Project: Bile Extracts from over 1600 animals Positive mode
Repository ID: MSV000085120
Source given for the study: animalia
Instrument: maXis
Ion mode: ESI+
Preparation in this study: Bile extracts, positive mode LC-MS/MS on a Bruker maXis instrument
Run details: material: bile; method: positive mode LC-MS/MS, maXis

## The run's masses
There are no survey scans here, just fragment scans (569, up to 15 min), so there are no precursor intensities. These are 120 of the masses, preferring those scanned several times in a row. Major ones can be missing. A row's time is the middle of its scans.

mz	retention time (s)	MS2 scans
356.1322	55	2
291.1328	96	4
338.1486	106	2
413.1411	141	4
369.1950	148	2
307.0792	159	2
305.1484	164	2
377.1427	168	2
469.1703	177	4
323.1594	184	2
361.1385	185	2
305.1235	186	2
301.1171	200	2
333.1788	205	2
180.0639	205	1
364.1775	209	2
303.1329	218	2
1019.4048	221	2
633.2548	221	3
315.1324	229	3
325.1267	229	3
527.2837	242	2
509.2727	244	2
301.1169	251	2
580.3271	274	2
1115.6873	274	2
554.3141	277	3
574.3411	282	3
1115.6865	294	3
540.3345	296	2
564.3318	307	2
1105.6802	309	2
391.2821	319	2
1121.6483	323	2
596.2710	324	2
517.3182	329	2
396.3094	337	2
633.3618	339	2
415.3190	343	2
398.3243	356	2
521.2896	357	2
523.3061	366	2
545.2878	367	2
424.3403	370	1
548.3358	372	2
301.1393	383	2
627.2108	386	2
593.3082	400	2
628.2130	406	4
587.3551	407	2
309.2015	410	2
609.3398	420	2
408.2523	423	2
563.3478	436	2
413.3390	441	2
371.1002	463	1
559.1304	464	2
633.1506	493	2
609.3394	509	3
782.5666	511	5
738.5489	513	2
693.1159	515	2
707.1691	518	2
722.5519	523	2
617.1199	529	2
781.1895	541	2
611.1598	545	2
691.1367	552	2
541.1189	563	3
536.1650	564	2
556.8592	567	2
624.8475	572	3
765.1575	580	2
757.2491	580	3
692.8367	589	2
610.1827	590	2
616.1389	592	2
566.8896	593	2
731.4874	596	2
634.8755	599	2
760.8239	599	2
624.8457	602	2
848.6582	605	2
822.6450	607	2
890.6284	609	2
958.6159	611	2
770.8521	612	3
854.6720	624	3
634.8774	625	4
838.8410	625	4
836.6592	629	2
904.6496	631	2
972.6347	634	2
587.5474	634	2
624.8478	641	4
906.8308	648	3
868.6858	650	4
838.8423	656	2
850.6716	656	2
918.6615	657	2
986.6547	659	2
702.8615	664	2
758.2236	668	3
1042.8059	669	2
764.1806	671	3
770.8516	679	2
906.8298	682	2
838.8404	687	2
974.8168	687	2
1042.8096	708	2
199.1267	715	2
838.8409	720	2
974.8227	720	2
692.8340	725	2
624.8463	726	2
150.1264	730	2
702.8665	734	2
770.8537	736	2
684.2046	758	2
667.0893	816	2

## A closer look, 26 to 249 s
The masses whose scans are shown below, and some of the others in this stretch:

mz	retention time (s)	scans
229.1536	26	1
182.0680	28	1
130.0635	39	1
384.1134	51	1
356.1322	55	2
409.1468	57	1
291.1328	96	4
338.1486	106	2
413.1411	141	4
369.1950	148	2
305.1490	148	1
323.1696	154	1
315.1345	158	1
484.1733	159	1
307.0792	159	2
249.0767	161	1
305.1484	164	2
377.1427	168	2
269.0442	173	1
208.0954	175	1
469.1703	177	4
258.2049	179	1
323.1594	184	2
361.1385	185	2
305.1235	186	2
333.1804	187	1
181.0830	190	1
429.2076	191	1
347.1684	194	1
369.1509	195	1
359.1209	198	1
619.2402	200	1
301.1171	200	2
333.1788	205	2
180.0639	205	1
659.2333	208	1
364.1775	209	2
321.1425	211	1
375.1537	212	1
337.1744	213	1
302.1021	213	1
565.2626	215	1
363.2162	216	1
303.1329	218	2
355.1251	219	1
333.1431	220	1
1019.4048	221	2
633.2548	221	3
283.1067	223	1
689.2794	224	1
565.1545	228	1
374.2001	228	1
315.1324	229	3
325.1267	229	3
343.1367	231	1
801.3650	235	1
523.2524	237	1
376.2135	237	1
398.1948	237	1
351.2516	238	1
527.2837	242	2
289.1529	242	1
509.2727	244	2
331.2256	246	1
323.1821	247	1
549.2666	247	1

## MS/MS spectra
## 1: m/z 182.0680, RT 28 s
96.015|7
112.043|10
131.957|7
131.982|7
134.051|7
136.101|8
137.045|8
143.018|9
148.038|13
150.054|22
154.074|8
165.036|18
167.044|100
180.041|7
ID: Ion formula probably C6H8N5O2+. The call may need more than this one scan.
Annotated peaks:
  137.045 C5H5N4O+ (CH3NO lost)

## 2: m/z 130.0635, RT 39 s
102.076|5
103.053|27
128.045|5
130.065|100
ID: Composition C9H8N+; not identified further. This scan alone may not settle the call.
Annotated peaks:
  103.053 C8H7+ (HCN lost)
  130.065 C9H8N+ (precursor)

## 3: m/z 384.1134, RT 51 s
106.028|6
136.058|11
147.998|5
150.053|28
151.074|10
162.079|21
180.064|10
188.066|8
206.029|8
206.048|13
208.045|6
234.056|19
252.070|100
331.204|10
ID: [M+H]+ of C14H17N5O8, probably S-N6-succinyladenosine, O=C(O)CC(Nc1ncnc2c1ncn2C1OC(CO)C(O)C1O)C(=O)O.
Possible structures for C14H17N5O8 [M+H]+ (probability):
  S-N6-succinyladenosine, O=C(O)CC(Nc1ncnc2c1ncn2C1OC(CO)C(O)C1O)C(=O)O: 0.71
  not listed: 0.29
Annotated peaks:
  106.028 C6H4NO+
  180.064 C9H10NO3+
  188.066 C6H10N3O4+

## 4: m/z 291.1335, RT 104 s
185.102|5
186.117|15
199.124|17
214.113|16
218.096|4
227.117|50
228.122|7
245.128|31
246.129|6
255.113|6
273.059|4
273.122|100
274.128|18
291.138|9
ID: Ion C15H19N2O4+, likely [M+H]+ of C15H18N2O4; structure open.
Annotated peaks:
  199.124 C13H15N2+ (C2H4O4 lost)
  227.117 C14H15N2O+ (CH2O2 + H2O lost)
  245.128 C14H17N2O2+ (CH2O2 lost)
  255.113 C15H15N2O2+ (2 H2O lost)
  273.122 C15H17N2O3+ (H2O lost)

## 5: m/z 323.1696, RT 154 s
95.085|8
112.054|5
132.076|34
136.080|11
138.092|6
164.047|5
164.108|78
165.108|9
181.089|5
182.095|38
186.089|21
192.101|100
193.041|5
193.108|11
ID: Ion formula probably C15H23N4O4+. This ion alone may not settle the call.
Annotated peaks:
  95.085 C7H11+
  132.076 C4H10N3O2+
  138.092 C8H12NO+
  182.095 C13H12N+
  192.101 C11H14NO2+
  193.108 C9H13N4O+

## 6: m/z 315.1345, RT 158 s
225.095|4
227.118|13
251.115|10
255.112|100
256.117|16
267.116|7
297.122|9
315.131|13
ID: Ion C17H19N2O4+, likely [M+H]+ of C17H18N2O4; structure open.
Possible structures for C17H18N2O4 [M+H]+ (probability):
  DMCM, CCc1c(C(=O)OC)ncc2[nH]c3cc(OC)c(OC)cc3c12: 0.17
  not listed: 0.83
Annotated peaks:
  227.118 C14H15N2O+ (C3H4O3 lost)
  251.115 C16H15N2O+ (CH2O2 + H2O lost)
  255.112 C15H15N2O2+ (C2H4O2 lost)
  297.122 C17H17N2O3+ (H2O lost)
  315.131 C17H19N2O4+ (precursor)

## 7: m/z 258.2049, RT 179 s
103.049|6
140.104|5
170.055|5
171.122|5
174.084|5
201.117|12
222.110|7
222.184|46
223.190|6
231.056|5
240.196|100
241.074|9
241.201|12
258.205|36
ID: Ion C14H28NO3+, likely [M+H]+ of C14H27NO3; structure open.
Annotated peaks:
  222.184 C14H24NO+ (2 H2O lost)
  240.196 C14H26NO2+ (H2O lost)
  258.205 C14H28NO3+ (precursor)

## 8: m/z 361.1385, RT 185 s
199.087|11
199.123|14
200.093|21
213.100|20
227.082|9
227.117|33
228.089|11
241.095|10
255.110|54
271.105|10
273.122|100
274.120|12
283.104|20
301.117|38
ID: Ion C18H21N2O6+, likely [M+H]+ of C18H20N2O6; structure open.
Possible structures for C18H20N2O6 [M+H]+ (probability):
  CC1=C(CCC(=O)O)C(=Cc2[nH]c(C=O)c(C)c2CCC(=O)O)NC1=O (in silico): 0.09
  Cc1c(-c2[nH]c(C=O)c(CCC(=O)O)c2C)[nH]c(C=O)c1CCC(=O)O (in silico): 0.03
  Cc1c(C=O)[nH]c(-c2[nH]c(C=O)c(C)c2CCC(=O)O)c1CCC(=O)O (in silico): 0.03
  not listed: 0.85
Annotated peaks:
  199.087 C12H11N2O+
  199.123 C13H15N2+
  213.100 C13H13N2O+
  227.082 C13H11N2O2+
  227.117 C14H15N2O+
  241.095 C14H13N2O2+
  255.110 C15H15N2O2+
  271.105 C15H15N2O3+ (C3H6O3 lost)
  273.122 C15H17N2O3+ (C3H4O3 lost)
  301.117 C16H17N2O4+ (C2H4O2 lost)

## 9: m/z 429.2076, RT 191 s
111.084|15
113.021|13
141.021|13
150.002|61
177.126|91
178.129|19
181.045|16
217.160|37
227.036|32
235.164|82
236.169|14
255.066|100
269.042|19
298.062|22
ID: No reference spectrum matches. No formula scored well.

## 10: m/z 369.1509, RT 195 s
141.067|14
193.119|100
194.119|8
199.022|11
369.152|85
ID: Ion formula probably C16H26NaO8+.
Annotated peaks:
  193.119 C10H18NaO2+
  369.152 C16H26NaO8+ (precursor)

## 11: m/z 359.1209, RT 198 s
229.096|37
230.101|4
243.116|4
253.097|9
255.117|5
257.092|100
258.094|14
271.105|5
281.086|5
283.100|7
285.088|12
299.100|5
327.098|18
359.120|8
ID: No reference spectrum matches. Formula candidates: C10H23N4O8S+, score 0.23.

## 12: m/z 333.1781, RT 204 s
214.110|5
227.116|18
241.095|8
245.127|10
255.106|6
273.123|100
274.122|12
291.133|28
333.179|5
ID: Ion C18H25N2O4+, likely [M+H]+ of C18H24N2O4; structure open.
Annotated peaks:
  227.116 C14H15N2O+
  245.127 C14H17N2O2+ (C4H8O2 lost)
  273.123 C15H17N2O3+ (C3H8O lost)
  291.133 C15H19N2O4+ (C3H6 lost)
  333.179 C18H25N2O4+ (precursor)

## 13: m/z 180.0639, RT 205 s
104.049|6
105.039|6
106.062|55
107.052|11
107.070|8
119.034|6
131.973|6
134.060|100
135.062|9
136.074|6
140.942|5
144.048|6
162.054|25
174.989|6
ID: Ion C9H10NO3+, likely [M+H]+ of C9H9NO3; structure open.
Possible structures for C9H9NO3 [M+H]+ (probability):
  O=C(O)CCC(=O)c1cccnc1: 0.32
  1-hydroxy-7,9a-dihydro-1H-quinolizine-2,6-dione, O=C1C=CN2C(=O)CC=CC2C1O: 0.03
  not listed: 0.65
Annotated peaks:
  104.049 C7H6N+ (C2H4O3 lost)
  134.060 C8H8NO+ (CH2O2 lost)
  136.074 C8H10NO+ (CO2 lost)
  162.054 C9H8NO2+ (H2O lost)

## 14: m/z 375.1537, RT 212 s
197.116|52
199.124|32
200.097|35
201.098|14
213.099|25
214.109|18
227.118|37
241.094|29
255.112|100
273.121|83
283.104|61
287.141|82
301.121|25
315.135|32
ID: Ion C19H23N2O6+, likely [M+H]+ of C19H22N2O6; structure open.
Annotated peaks:
  197.116 C11H17O3+
  199.124 C13H15N2+
  227.118 C14H15N2O+
  255.112 C15H15N2O2+
  273.121 C15H17N2O3+
  315.135 C17H19N2O4+ (C2H4O2 lost)

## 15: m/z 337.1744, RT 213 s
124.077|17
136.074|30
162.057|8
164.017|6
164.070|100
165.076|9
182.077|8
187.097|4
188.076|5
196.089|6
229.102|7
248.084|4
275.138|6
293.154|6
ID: Ion formula probably C17H25N2O5+.
Annotated peaks:
  136.074 C8H10NO+
  164.070 C9H10NO2+
  187.097 C9H15O4+
  275.138 C15H19N2O3+ (C2H6O2 lost)

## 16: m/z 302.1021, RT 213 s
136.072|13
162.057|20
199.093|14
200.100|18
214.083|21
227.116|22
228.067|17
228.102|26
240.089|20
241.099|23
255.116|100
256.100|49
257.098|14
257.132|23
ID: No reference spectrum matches. No formula scored well. Losses from the precursor: C2H2O3 to 228.102.

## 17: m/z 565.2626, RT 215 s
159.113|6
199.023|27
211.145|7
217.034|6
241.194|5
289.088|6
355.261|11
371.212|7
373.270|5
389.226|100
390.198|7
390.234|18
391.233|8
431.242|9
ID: Ion formula probably C27H42NaO11+.
Annotated peaks:
  199.023 C8H7O6+
  217.034 C8H9O7+
  389.226 C21H34NaO5+
  391.233 C19H35O8+

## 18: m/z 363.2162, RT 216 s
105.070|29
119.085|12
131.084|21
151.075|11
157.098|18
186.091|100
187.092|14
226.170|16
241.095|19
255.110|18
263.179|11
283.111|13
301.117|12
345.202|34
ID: Ion formula probably C21H31O5+. Much of the strong signal is not assigned to this ion.

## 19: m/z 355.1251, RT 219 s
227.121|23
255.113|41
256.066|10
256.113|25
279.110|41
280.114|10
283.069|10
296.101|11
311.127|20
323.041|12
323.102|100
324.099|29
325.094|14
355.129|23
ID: Ion formula probably C17H20N2NaO5+. This ion alone may not settle the call.

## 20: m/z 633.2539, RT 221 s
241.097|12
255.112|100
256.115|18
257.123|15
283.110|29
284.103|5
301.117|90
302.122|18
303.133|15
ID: Ion formula probably C33H37N4O9+. The call may need more than this one scan.
Annotated peaks:
  241.097 C14H13N2O2+
  255.112 C15H15N2O2+
  284.103 C15H14N3O3+
  301.117 C16H17N2O4+
  303.133 C16H19N2O4+

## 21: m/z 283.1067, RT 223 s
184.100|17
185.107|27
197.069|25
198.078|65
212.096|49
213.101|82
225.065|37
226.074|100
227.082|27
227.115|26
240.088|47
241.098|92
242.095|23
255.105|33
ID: Composition C16H15N2O3+; not identified further.
Annotated peaks:
  185.107 C12H13N2+ (C4H2O3 lost)
  197.069 C12H9N2O+ (C4H6O2 lost)
  213.101 C13H13N2O+ (C3H2O2 lost)
  225.065 C13H9N2O2+ (C3H6O lost)
  227.082 C13H11N2O2+ (C3H4O lost)
  227.115 C14H15N2O+ (C2O2 lost)
  241.098 C14H13N2O2+ (C2H2O lost)

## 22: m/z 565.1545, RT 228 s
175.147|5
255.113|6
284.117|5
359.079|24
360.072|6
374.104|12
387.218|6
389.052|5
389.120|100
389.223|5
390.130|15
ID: Ion C26H29O14+, likely [M+H]+ of C26H28O14; structure open. Class: Flavonoids.
Annotated peaks:
  175.147 C13H19+
  359.079 C11H19O13+
  389.052 C18H13O10+
  389.120 C20H21O8+

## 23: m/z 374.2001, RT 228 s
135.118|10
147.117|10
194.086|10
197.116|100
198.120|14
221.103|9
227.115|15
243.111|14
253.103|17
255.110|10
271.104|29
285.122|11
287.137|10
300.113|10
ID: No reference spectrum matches. No formula scored well. Fragments with one fitting formula: 147.117 C11H15+, 135.118 C10H15+.

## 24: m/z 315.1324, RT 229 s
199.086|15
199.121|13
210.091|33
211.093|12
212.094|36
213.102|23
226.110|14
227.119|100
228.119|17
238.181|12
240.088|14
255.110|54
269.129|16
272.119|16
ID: Ion C17H19N2O4+, likely [M+H]+ of C17H18N2O4; structure open.
Annotated peaks:
  199.086 C12H11N2O+
  199.121 C13H15N2+
  210.091 C14H12NO+
  213.102 C13H13N2O+
  227.119 C14H15N2O+ (C3H4O3 lost)
  255.110 C15H15N2O2+ (C2H4O2 lost)
  269.129 C16H17N2O2+ (CH2O2 lost)

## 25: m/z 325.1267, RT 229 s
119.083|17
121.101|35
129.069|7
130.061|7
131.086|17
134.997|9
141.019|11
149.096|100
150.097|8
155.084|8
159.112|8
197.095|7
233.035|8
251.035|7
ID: Ion formula probably C16H21O7+.
Annotated peaks:
  121.101 C9H13+
  129.069 C10H9+
  131.086 C10H11+
  141.019 C6H5O4+
  149.096 C10H13O+
  155.084 C12H11+
  197.095 C14H13O+

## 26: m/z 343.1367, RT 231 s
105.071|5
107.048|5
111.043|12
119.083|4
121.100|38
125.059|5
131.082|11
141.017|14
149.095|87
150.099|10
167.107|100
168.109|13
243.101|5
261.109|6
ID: Ion formula probably C16H23O8+. This ion alone may not settle the call.
Annotated peaks:
  105.071 C8H9+
  107.048 C7H7O+
  111.043 C6H7O2+
  121.100 C9H13+
  125.059 C7H9O2+
  141.017 C6H5O4+
  149.095 C10H13O+
  167.107 C10H15O2+
  243.101 C15H15O3+
  261.109 C15H17O4+

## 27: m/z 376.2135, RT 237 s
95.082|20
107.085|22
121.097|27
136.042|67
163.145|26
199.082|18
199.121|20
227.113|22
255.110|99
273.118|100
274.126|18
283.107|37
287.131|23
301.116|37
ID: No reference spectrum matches. No formula scored well.

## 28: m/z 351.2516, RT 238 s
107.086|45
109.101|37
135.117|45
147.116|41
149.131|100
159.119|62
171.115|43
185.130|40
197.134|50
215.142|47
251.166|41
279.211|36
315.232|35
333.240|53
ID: Ion C21H35O4+, likely [M+H]+ of C21H34O4; structure open.
Possible structures for C21H34O4 [M+H]+ (probability):
  Tetrahydrocorticosterone, CC12CC(O)C3C(CCC4CC(O)CCC43C)C1CCC2C(=O)CO: 0.23
  Pregnanetriolone, CC(O)C1(O)CCC2C3CCC4CC(O)CCC4(C)C3C(=O)CC21C: 0.13
  3,16,17-trihydroxy-17-acetyl-androstane, CC(=O)C1(O)C(O)CC2C3CCC4CC(O)CCC4(C)C3CCC21C: 0.04
  Tetrahydrodeoxycortisol, CC12CCC(O)CC1CCC1C2CCC2(C)C1CCC2(O)C(=O)CO: 0.03
  not listed: 0.57
Annotated peaks:
  107.086 C8H11+
  109.101 C8H13+
  135.117 C10H15+
  147.116 C11H15+
  149.131 C11H17+
  171.115 C13H15+
  185.130 C14H17+
  251.166 C15H23O3+
  279.211 C21H27+
  315.232 C21H31O2+ (2 H2O lost)
  333.240 C21H33O3+ (H2O lost)

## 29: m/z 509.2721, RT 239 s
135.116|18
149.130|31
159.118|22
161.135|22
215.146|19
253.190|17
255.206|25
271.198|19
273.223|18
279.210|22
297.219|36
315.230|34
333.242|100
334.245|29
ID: Ion formula probably C27H41O9+. This scan alone may not settle the call.
Annotated peaks:
  135.116 C10H15+
  159.118 C12H15+
  273.223 C19H29O+
  279.210 C21H27+
  297.219 C21H29O+
  315.230 C21H31O2+
  333.242 C21H33O3+

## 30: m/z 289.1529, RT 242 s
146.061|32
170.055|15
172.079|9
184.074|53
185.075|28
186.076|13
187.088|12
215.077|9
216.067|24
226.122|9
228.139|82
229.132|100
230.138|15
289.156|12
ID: Ion C16H21N2O3+; neutral C16H20N2O3, RDBE 8; structure open.
Annotated peaks:
  146.061 C9H8NO+
  216.067 C12H10NO3+ (C4H11N lost)
  226.122 C15H16NO+ (CH5NO2 lost)
  228.139 C15H18NO+ (CH3NO2 lost)
  229.132 C14H17N2O+ (C2H4O2 lost)
  289.156 C16H21N2O3+ (precursor)

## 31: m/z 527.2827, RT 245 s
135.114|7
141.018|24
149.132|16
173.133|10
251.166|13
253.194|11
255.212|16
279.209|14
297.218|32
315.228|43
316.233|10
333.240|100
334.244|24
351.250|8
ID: Ion C27H43O10+, likely [M+H]+ of C27H42O10; structure open. Class: Steroids and steroid derivatives.
Possible structures for C27H42O10 [M+H]+ (probability):
  CC12CC(=O)C3C(CCC4CC(OC5OC(C(=O)O)C(O)C(O)C5O)CCC43C)C1CCC2C(O)CO: 0.08
  CC12CCC(O)CC1CCC1C2CCC2(C)C1CCC2(O)C(=O)COC1OC(C(=O)O)C(O)C(O)C1O: 0.04
  not listed: 0.88
Annotated peaks:
  141.018 C6H5O4+
  149.132 C11H17+
  173.133 C13H17+
  253.194 C19H25+
  255.212 C19H27+
  279.209 C21H27+
  297.218 C21H29O+
  315.228 C21H31O2+
  333.240 C21H33O3+
  351.250 C21H35O4+

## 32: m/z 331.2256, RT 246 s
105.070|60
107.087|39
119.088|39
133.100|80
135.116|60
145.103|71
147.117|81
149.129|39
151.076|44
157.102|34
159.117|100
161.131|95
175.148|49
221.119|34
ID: Composition C21H31O3+; not identified further.
Possible structures (probability):
  CC12CCC(O)CC1=CCC1C2CCC2(C)C1CCC21OCC1=O as [M+H]+: 0.07
  CC12CCC(O)CC1CCC1C2CCC2(C)C1CC1OC12C(=O)CO as [M+H-H2O]+: 0.06
  not listed: 0.87
Annotated peaks:
  105.070 C8H9+
  133.100 C10H13+
  135.116 C10H15+
  147.117 C11H15+
  151.076 C9H11O2+
  157.102 C12H13+
  159.117 C12H15+
  161.131 C12H17+
  175.148 C13H19+

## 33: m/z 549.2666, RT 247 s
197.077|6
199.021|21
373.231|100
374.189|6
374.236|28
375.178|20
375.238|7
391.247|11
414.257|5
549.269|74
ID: Ion C27H42NaO10+, likely [M+Na]+ of C27H42O10; structure open. Class: Steroids and steroid derivatives.
Annotated peaks:
  197.077 C8H14NaO4+
  373.231 C21H34NaO4+
  549.269 C27H42NaO10+ (precursor)

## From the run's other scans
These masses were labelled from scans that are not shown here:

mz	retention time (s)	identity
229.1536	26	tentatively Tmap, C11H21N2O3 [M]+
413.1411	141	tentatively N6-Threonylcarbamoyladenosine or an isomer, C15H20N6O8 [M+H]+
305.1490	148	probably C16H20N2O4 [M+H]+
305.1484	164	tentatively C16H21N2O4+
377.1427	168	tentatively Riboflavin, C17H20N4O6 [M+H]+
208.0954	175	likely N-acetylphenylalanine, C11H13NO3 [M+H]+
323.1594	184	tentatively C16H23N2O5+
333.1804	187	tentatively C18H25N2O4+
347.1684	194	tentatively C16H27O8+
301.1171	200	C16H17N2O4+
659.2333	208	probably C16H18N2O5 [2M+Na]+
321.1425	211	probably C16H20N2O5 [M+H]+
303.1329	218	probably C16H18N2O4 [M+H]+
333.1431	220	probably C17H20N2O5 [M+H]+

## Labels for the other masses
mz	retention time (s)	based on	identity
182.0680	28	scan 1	tentatively C6H8N5O2+
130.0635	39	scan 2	probably C9H8N+
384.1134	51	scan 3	likely S-N6-succinyladenosine, C14H17N5O8 [M+H]+
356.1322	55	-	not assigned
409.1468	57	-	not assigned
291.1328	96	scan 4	probably C15H18N2O4 [M+H]+
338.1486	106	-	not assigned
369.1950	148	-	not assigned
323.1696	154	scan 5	tentatively C15H23N4O4+
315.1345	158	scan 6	probably C17H18N2O4 [M+H]+
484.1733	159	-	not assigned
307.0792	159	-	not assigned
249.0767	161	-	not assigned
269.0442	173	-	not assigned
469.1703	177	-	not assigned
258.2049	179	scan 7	probably C14H27NO3 [M+H]+
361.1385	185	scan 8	probably C18H20N2O6 [M+H]+
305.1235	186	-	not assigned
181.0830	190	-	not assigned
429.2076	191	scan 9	not assigned
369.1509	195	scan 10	tentatively C16H26NaO8+
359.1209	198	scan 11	not assigned
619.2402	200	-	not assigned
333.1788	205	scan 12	probably C18H24N2O4 [M+H]+
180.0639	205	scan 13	probably C9H9NO3 [M+H]+
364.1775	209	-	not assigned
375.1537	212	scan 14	probably C19H22N2O6 [M+H]+
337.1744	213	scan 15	tentatively C17H25N2O5+
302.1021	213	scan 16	not assigned
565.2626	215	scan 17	tentatively C27H42NaO11+
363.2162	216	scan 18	tentatively C21H31O5+ (the spectrum may be mixed)
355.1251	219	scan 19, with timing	probably [M+Na]+ of the molecule that gives 333.1431 (C17H20N2O5)
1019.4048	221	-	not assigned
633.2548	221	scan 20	tentatively C33H37N4O9+
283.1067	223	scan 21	C16H15N2O3+
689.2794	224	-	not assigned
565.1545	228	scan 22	probably C26H28O14 [M+H]+
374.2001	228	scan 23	not assigned
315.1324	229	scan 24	probably C17H18N2O4 [M+H]+
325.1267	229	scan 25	tentatively C16H21O7+
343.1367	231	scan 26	tentatively C16H23O8+
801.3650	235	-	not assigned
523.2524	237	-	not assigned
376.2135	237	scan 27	not assigned
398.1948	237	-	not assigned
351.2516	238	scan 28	probably C21H34O4 [M+H]+
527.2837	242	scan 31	probably C27H42O10 [M+H]+
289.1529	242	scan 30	C16H21N2O3+
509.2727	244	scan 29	tentatively C27H41O9+
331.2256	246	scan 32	C21H31O3+
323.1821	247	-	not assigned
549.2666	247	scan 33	probably C27H42O10 [M+Na]+

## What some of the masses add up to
- At 220 s, 2 masses probably come from one molecule, C17H20N2O5: 333.1431 [M+H]+ and 355.1251 [M+Na]+.